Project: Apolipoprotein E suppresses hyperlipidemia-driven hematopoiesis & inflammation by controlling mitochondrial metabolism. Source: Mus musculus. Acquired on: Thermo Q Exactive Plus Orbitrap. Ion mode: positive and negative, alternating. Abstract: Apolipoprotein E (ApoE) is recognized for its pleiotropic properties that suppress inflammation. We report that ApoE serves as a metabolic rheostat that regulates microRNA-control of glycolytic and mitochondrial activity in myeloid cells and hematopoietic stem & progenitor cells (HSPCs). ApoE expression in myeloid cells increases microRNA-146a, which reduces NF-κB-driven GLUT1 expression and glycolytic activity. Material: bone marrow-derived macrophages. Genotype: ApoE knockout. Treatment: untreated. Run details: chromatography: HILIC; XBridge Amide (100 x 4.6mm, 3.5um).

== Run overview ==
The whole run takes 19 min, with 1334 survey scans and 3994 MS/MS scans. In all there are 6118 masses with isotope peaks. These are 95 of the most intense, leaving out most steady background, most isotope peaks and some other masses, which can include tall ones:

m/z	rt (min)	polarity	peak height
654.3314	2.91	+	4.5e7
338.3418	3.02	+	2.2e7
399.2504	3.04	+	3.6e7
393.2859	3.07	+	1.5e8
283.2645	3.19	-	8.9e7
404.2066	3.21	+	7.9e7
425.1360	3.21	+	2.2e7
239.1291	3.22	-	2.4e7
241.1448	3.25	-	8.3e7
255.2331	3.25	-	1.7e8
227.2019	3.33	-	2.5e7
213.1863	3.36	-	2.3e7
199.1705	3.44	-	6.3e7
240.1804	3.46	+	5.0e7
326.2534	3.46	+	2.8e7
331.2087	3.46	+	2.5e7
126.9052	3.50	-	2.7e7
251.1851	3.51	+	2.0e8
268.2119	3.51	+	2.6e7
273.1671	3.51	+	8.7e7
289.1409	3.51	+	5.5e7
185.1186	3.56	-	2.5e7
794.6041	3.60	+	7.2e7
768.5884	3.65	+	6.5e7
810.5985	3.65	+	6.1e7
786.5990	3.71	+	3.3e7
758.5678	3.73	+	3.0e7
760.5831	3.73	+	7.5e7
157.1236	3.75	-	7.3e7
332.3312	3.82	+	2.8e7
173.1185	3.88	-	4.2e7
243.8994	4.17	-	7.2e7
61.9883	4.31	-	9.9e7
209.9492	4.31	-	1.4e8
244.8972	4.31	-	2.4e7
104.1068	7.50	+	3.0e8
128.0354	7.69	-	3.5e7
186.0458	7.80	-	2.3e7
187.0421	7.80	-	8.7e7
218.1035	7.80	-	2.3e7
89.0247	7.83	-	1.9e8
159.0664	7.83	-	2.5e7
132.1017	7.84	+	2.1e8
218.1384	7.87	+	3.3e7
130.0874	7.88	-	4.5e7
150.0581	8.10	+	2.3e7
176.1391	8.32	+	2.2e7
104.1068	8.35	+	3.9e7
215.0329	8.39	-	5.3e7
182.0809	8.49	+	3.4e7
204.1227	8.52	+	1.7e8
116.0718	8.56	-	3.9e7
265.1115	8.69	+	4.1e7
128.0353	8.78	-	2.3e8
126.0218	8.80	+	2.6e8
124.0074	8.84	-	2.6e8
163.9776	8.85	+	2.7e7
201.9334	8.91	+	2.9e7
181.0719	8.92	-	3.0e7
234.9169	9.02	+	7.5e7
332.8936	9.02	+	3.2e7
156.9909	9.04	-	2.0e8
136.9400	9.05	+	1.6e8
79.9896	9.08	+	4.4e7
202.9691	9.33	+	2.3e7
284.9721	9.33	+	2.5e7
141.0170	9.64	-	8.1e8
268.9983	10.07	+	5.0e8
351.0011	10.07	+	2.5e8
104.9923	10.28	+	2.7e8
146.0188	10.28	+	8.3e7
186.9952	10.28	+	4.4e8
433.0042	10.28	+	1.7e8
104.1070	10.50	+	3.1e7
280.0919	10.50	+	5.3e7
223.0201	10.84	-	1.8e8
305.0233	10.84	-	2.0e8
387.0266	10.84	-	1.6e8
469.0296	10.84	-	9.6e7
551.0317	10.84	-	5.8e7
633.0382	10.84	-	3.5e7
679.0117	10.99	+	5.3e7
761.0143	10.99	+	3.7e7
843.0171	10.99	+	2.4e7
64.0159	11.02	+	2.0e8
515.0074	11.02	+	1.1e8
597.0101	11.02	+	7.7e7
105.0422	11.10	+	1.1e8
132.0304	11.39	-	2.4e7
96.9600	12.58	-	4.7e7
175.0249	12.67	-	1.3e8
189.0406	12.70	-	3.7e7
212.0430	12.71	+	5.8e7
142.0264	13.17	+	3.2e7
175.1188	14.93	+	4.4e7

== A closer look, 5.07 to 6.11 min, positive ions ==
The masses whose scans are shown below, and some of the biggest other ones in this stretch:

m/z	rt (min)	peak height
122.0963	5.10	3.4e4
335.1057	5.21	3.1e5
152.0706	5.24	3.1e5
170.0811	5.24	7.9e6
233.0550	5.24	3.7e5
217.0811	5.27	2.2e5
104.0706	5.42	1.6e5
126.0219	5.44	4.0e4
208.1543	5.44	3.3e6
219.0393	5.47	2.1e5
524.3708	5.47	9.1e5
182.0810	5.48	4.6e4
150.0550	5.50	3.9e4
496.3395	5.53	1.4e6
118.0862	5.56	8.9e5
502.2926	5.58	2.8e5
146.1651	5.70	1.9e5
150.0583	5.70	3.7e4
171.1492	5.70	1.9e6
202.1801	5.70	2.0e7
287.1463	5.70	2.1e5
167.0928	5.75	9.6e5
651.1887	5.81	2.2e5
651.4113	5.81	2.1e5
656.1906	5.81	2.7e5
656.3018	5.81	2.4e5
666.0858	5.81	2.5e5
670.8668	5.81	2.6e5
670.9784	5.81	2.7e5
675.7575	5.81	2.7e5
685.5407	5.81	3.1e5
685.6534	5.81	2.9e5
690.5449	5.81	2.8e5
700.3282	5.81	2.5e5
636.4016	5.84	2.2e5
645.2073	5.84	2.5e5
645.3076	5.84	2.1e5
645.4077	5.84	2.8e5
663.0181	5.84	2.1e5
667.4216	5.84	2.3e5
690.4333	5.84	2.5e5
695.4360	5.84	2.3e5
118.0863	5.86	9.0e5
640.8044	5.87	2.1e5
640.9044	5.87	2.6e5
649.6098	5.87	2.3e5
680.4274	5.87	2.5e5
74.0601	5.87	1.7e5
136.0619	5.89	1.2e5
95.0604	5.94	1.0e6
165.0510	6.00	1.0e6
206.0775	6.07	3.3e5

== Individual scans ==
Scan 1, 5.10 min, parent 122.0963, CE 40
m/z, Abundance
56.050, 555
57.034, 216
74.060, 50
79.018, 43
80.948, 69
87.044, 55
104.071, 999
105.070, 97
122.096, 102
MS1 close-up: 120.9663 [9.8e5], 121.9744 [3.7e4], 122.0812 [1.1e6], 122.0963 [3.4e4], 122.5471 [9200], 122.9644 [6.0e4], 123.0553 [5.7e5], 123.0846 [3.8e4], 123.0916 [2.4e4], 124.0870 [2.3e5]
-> Composition C8H12N+; not identified further. The spectrum may be mixed.

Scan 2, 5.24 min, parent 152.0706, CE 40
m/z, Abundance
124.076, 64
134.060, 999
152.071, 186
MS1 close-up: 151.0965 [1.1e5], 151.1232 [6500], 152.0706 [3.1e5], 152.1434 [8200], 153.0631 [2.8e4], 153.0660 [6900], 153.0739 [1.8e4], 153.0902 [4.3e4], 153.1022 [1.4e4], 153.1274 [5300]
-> Composition C8H10NO2+; not identified further.
Peaks: 124.076 C7H10NO+; 134.060 C8H8NO+; 152.071 C8H10NO2+ (precursor)

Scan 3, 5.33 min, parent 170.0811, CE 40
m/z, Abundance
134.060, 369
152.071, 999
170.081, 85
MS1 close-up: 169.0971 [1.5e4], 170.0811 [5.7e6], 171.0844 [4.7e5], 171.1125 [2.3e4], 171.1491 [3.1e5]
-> Likely pyridoxine, Cc1ncc(CO)c(CO)c1O or a close isomer (C8H11NO3, [M+H]+). Likely class: Pyridines and derivatives.
Possible structures for C8H11NO3 [M+H]+ (probability): 0.46 pyridoxine, Cc1ncc(CO)c(CO)c1O; 0.54 not listed
Peaks: 134.060 C8H8NO+; 152.071 C8H10NO2+; 170.081 C8H12NO3+ (precursor)

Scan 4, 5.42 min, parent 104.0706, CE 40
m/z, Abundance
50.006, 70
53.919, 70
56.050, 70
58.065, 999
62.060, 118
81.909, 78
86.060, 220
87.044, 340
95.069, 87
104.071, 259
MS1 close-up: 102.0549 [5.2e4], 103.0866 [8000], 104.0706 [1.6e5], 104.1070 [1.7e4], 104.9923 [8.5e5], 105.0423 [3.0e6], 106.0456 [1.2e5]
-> Ion C4H10NO2+, likely [M+H]+ of C4H9NO2; structure open.
Peaks: 56.050 C3H6N+; 58.065 C3H8N+; 62.060 C2H8NO+; 86.060 C4H8NO+; 87.044 C4H7O2+; 104.071 C4H10NO2+ (precursor)

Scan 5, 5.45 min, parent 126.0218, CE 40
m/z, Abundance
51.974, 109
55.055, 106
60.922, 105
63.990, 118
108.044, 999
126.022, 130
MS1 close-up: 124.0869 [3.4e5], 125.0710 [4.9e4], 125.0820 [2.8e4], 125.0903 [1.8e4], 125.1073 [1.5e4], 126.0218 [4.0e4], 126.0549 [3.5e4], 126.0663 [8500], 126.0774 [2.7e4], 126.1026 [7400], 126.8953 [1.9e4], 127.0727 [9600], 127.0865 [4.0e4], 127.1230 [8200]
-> Ion formula probably C2H8NO3S+. The spectrum may be mixed.

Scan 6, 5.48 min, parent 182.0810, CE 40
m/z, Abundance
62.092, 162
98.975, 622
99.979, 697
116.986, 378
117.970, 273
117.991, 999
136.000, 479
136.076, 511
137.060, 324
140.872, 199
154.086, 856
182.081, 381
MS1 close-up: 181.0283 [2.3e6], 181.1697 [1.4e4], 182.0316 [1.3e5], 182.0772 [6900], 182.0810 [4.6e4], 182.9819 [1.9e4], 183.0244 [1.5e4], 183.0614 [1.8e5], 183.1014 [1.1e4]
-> Ion formula probably C9H12NO3+. A better scan would help confirm this. Some main peaks are unassigned, so the spectrum may be mixed. The spectrum may be mixed.

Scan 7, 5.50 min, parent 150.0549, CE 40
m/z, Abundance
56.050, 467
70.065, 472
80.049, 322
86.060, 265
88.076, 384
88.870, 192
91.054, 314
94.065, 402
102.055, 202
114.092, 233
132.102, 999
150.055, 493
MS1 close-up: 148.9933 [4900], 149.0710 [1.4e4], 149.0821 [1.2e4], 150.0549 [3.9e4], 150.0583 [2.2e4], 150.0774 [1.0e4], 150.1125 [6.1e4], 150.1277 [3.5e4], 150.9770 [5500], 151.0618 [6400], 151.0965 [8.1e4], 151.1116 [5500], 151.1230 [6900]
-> Composition C8H8NO2+; not identified further. The spectrum may be mixed.

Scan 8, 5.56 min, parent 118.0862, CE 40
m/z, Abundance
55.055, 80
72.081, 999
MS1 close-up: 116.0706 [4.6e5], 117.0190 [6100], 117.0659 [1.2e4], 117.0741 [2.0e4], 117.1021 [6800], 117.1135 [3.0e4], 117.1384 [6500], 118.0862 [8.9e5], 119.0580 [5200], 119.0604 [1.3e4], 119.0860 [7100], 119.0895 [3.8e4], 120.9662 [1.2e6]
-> Composition C5H12NO2+; not identified further. Likely class: Carboxylic acids and derivatives.
Peaks: 55.055 C4H7+; 72.081 C4H10N+

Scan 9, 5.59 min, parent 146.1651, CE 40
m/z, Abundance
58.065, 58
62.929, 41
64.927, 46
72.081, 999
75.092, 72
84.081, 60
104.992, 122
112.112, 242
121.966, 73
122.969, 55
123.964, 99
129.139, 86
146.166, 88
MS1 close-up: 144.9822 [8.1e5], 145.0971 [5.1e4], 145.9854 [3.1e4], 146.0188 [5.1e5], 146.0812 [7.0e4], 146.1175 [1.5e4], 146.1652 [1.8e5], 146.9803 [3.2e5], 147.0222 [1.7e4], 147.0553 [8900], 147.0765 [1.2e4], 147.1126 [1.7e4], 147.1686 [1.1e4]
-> [M+H]+ of spermidine (C7H19N3); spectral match. NCCCCNCCCN. Belongs to Organic nitrogen compounds / Organonitrogen compounds.
Peaks: 58.065 C3H8N+; 72.081 C4H10N+ from *CCCCN; 75.092 C3H11N2+; 129.139 C7H17N2+; 146.166 C7H20N3+ (precursor)

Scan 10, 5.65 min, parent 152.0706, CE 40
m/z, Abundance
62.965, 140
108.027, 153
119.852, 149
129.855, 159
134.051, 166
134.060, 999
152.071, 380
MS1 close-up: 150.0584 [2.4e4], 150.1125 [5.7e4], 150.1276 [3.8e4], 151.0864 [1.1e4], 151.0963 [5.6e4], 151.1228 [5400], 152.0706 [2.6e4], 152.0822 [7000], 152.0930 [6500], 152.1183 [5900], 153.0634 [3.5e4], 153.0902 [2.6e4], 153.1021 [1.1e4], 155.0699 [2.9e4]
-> This mass peaks at the same time as that of scan 3, and together they fit one molecule, C8H11NO3, as [M+H]+ there and [M+H-H2O]+ here. That would make the ion C8H10NO2+.
Possible structures for C8H9NO2 [M+H]+ (probability): 0.18 2-Amino-3-methylbenzoic acid, Cc1cccc(C(=O)O)c1N; 0.03 N-Methylanthranilic Acid, CNc1ccccc1C(=O)O; 0.79 not listed
Peaks: 134.060 C8H8NO+; 152.071 C8H10NO2+ (precursor)

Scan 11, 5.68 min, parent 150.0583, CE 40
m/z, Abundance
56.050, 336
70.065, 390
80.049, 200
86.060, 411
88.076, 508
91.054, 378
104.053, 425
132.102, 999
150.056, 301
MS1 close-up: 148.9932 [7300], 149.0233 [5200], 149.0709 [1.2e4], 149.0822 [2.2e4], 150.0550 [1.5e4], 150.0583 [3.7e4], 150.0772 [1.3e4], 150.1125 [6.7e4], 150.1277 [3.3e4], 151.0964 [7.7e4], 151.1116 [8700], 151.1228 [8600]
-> Composition C5H12NO2S+; not identified further. Likely class: Carboxylic acids and derivatives. The spectrum may be mixed.
Peaks: 56.050 C3H6N+; 70.065 C4H8N+; 80.049 C5H6N+; 86.060 C4H8NO+; 88.076 C4H10NO+; 104.053 C4H10NS+

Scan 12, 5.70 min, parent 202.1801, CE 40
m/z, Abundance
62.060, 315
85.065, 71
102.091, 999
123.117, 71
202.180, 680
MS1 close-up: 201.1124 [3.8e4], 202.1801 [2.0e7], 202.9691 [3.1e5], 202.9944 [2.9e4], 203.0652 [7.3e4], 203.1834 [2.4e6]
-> Tentatively 4-Hydroxy-1-(2-hydroxyethyl)-2,2,6,6-tetramethylpiperidine, CC1(C)CC(O)CC(C)(C)N1CCO (C11H23NO2, [M+H]+). Likely class: Piperidines.
Possible structures for C11H23NO2 [M+H]+ (probability): 0.61 4-Hydroxy-1-(2-hydroxyethyl)-2,2,6,6-tetramethylpiperidine, CC1(C)CC(O)CC(C)(C)N1CCO; 0.04 1-(2-hydroxyethyl)-2,2,5,6-tetramethylpiperidin-4-ol, CC1C(O)CC(C)(C)N(CCO)C1C; 0.04 1-(2-hydroxyethyl)-2,2,5,5-tetramethylpiperidin-4-ol, CC1(C)CN(CCO)C(C)(C)CC1O; 0.31 not listed
Peaks: 62.060 C2H8NO+; 85.065 C5H9O+; 102.091 C5H12NO+; 123.117 C9H15+; 202.180 C11H24NO2+ (precursor)

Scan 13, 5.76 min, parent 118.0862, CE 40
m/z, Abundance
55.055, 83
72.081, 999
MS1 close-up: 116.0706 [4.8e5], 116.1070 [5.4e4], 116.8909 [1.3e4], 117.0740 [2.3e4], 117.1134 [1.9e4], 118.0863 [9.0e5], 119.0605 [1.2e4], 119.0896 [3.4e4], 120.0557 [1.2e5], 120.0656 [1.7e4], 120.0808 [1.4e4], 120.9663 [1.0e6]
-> Composition C5H12NO2+; not identified further. Likely class: Carboxylic acids and derivatives.
Peaks: 55.055 C4H7+; 72.081 C4H10N+

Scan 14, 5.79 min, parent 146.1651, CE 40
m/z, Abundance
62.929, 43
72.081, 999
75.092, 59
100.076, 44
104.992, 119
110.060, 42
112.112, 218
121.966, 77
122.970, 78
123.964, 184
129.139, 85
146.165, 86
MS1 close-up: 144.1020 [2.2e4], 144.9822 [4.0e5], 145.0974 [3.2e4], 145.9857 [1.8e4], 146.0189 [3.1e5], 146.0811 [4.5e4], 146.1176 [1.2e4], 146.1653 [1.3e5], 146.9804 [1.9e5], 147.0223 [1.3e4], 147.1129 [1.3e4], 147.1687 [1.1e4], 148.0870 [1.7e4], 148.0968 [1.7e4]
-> [M+H]+ of C7H19N3: spermidine, NCCCCNCCCN, or an isomer much like it. Likely class: Organonitrogen compounds.
Possible structures for C7H19N3 [M+H]+ (probability): 0.50 spermidine, NCCCCNCCCN; 0.50 not listed
Peaks: 72.081 C4H10N+; 75.092 C3H11N2+; 129.139 C7H17N2+; 146.165 C7H20N3+ (precursor)

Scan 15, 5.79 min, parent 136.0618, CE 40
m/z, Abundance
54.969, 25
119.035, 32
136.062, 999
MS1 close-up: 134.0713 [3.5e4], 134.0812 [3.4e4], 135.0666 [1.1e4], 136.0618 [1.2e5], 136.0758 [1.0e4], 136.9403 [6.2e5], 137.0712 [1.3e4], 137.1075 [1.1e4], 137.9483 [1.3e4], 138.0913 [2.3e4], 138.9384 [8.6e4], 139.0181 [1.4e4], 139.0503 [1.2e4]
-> Composition C5H6N5+; not identified further.
Peaks: 119.035 C5H3N4+; 136.062 C5H6N5+ (precursor)

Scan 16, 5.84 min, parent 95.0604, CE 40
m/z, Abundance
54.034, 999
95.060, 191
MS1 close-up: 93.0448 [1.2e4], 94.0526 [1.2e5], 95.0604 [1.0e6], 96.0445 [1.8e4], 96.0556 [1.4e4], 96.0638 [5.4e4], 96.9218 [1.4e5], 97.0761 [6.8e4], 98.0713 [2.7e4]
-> Composition C5H7N2+; not identified further. A better scan would help confirm this.
Peaks: 54.034 C3H4N+; 95.060 C5H7N2+ (precursor)

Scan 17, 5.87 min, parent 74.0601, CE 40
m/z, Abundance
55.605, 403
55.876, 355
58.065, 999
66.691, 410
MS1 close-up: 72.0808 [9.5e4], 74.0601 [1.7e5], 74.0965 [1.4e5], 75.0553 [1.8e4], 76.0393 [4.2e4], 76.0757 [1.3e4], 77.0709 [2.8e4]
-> Composition C3H8NO+; not identified further. A better scan would help confirm this.

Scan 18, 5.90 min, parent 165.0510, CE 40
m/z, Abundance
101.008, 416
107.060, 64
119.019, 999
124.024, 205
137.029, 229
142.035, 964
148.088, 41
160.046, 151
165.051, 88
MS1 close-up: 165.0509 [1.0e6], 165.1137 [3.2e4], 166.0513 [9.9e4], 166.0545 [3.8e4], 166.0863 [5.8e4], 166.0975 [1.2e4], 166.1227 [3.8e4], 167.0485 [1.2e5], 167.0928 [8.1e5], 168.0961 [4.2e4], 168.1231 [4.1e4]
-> Reads as magnesium adduct ion (MgC6H9N2O2+).

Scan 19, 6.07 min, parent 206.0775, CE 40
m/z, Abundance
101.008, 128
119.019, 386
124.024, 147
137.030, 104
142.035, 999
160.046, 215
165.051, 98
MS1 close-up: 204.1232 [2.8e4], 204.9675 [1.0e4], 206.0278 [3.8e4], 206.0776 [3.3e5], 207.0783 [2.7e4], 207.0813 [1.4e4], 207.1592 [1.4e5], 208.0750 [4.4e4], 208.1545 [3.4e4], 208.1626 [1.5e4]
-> Reads as magnesium adduct ion (MgC8H12N3O2+).

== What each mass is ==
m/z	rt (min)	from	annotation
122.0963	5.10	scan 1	probably C8H12N+ (the spectrum may be mixed)
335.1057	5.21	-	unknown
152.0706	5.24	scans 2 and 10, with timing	probably [M+H-H2O]+ of the molecule that gives 170.0811 (likely pyridoxine or an isomer)
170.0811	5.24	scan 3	likely pyridoxine or an isomer, C8H11NO3 [M+H]+
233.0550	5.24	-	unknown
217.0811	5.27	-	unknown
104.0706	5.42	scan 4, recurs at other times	probably C4H9NO2 [M+H]+ (perhaps background, or a peak's tail)
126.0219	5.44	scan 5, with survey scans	probably an isotope peak of 124.0240, and not the ion that its scan alone suggests
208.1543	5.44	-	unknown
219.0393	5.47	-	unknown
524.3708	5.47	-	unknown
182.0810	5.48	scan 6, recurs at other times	tentatively C9H12NO3+ (the spectrum may be mixed) (perhaps background, or a peak's tail)
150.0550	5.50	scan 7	probably C8H8NO2+ (the spectrum may be mixed)
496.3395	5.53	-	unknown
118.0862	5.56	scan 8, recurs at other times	C5H12NO2+ (perhaps background, or a peak's tail)
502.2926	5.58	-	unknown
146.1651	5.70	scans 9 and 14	putatively spermidine, C7H19N3 [M+H]+
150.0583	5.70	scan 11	C5H12NO2S+ (the spectrum may be mixed)
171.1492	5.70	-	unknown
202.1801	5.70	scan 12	tentatively 4-Hydroxy-1-(2-hydroxyethyl)-2,2,6,6-tetramethylpiperidine, C11H23NO2 [M+H]+, usually a lab contaminant
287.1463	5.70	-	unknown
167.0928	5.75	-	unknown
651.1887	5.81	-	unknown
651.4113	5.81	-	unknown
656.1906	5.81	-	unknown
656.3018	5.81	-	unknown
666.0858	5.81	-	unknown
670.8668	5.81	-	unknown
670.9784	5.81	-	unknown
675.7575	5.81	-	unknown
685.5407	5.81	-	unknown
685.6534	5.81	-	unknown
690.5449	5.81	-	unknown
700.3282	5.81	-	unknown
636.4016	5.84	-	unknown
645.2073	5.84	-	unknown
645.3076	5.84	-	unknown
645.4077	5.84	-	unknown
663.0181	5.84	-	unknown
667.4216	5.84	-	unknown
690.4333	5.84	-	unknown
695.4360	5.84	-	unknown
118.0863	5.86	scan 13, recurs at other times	C5H12NO2+ (perhaps background, or a peak's tail)
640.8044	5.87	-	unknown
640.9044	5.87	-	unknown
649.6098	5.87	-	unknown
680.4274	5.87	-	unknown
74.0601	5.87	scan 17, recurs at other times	probably C3H8NO+ (perhaps background, or a peak's tail)
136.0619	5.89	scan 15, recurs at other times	C5H6N5+ (perhaps background, or a peak's tail)
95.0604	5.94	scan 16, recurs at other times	probably C5H7N2+ (perhaps background, or a peak's tail)
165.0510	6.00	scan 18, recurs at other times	probably a magnesium adduct ion (perhaps background, or a peak's tail)
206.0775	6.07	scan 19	probably a magnesium adduct ion

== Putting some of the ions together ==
- At 5.24 min, 2 masses probably come from one molecule, likely pyridoxine or an isomer (C8H11NO3): 170.0811 [M+H]+ and 152.0706 [M+H-H2O]+.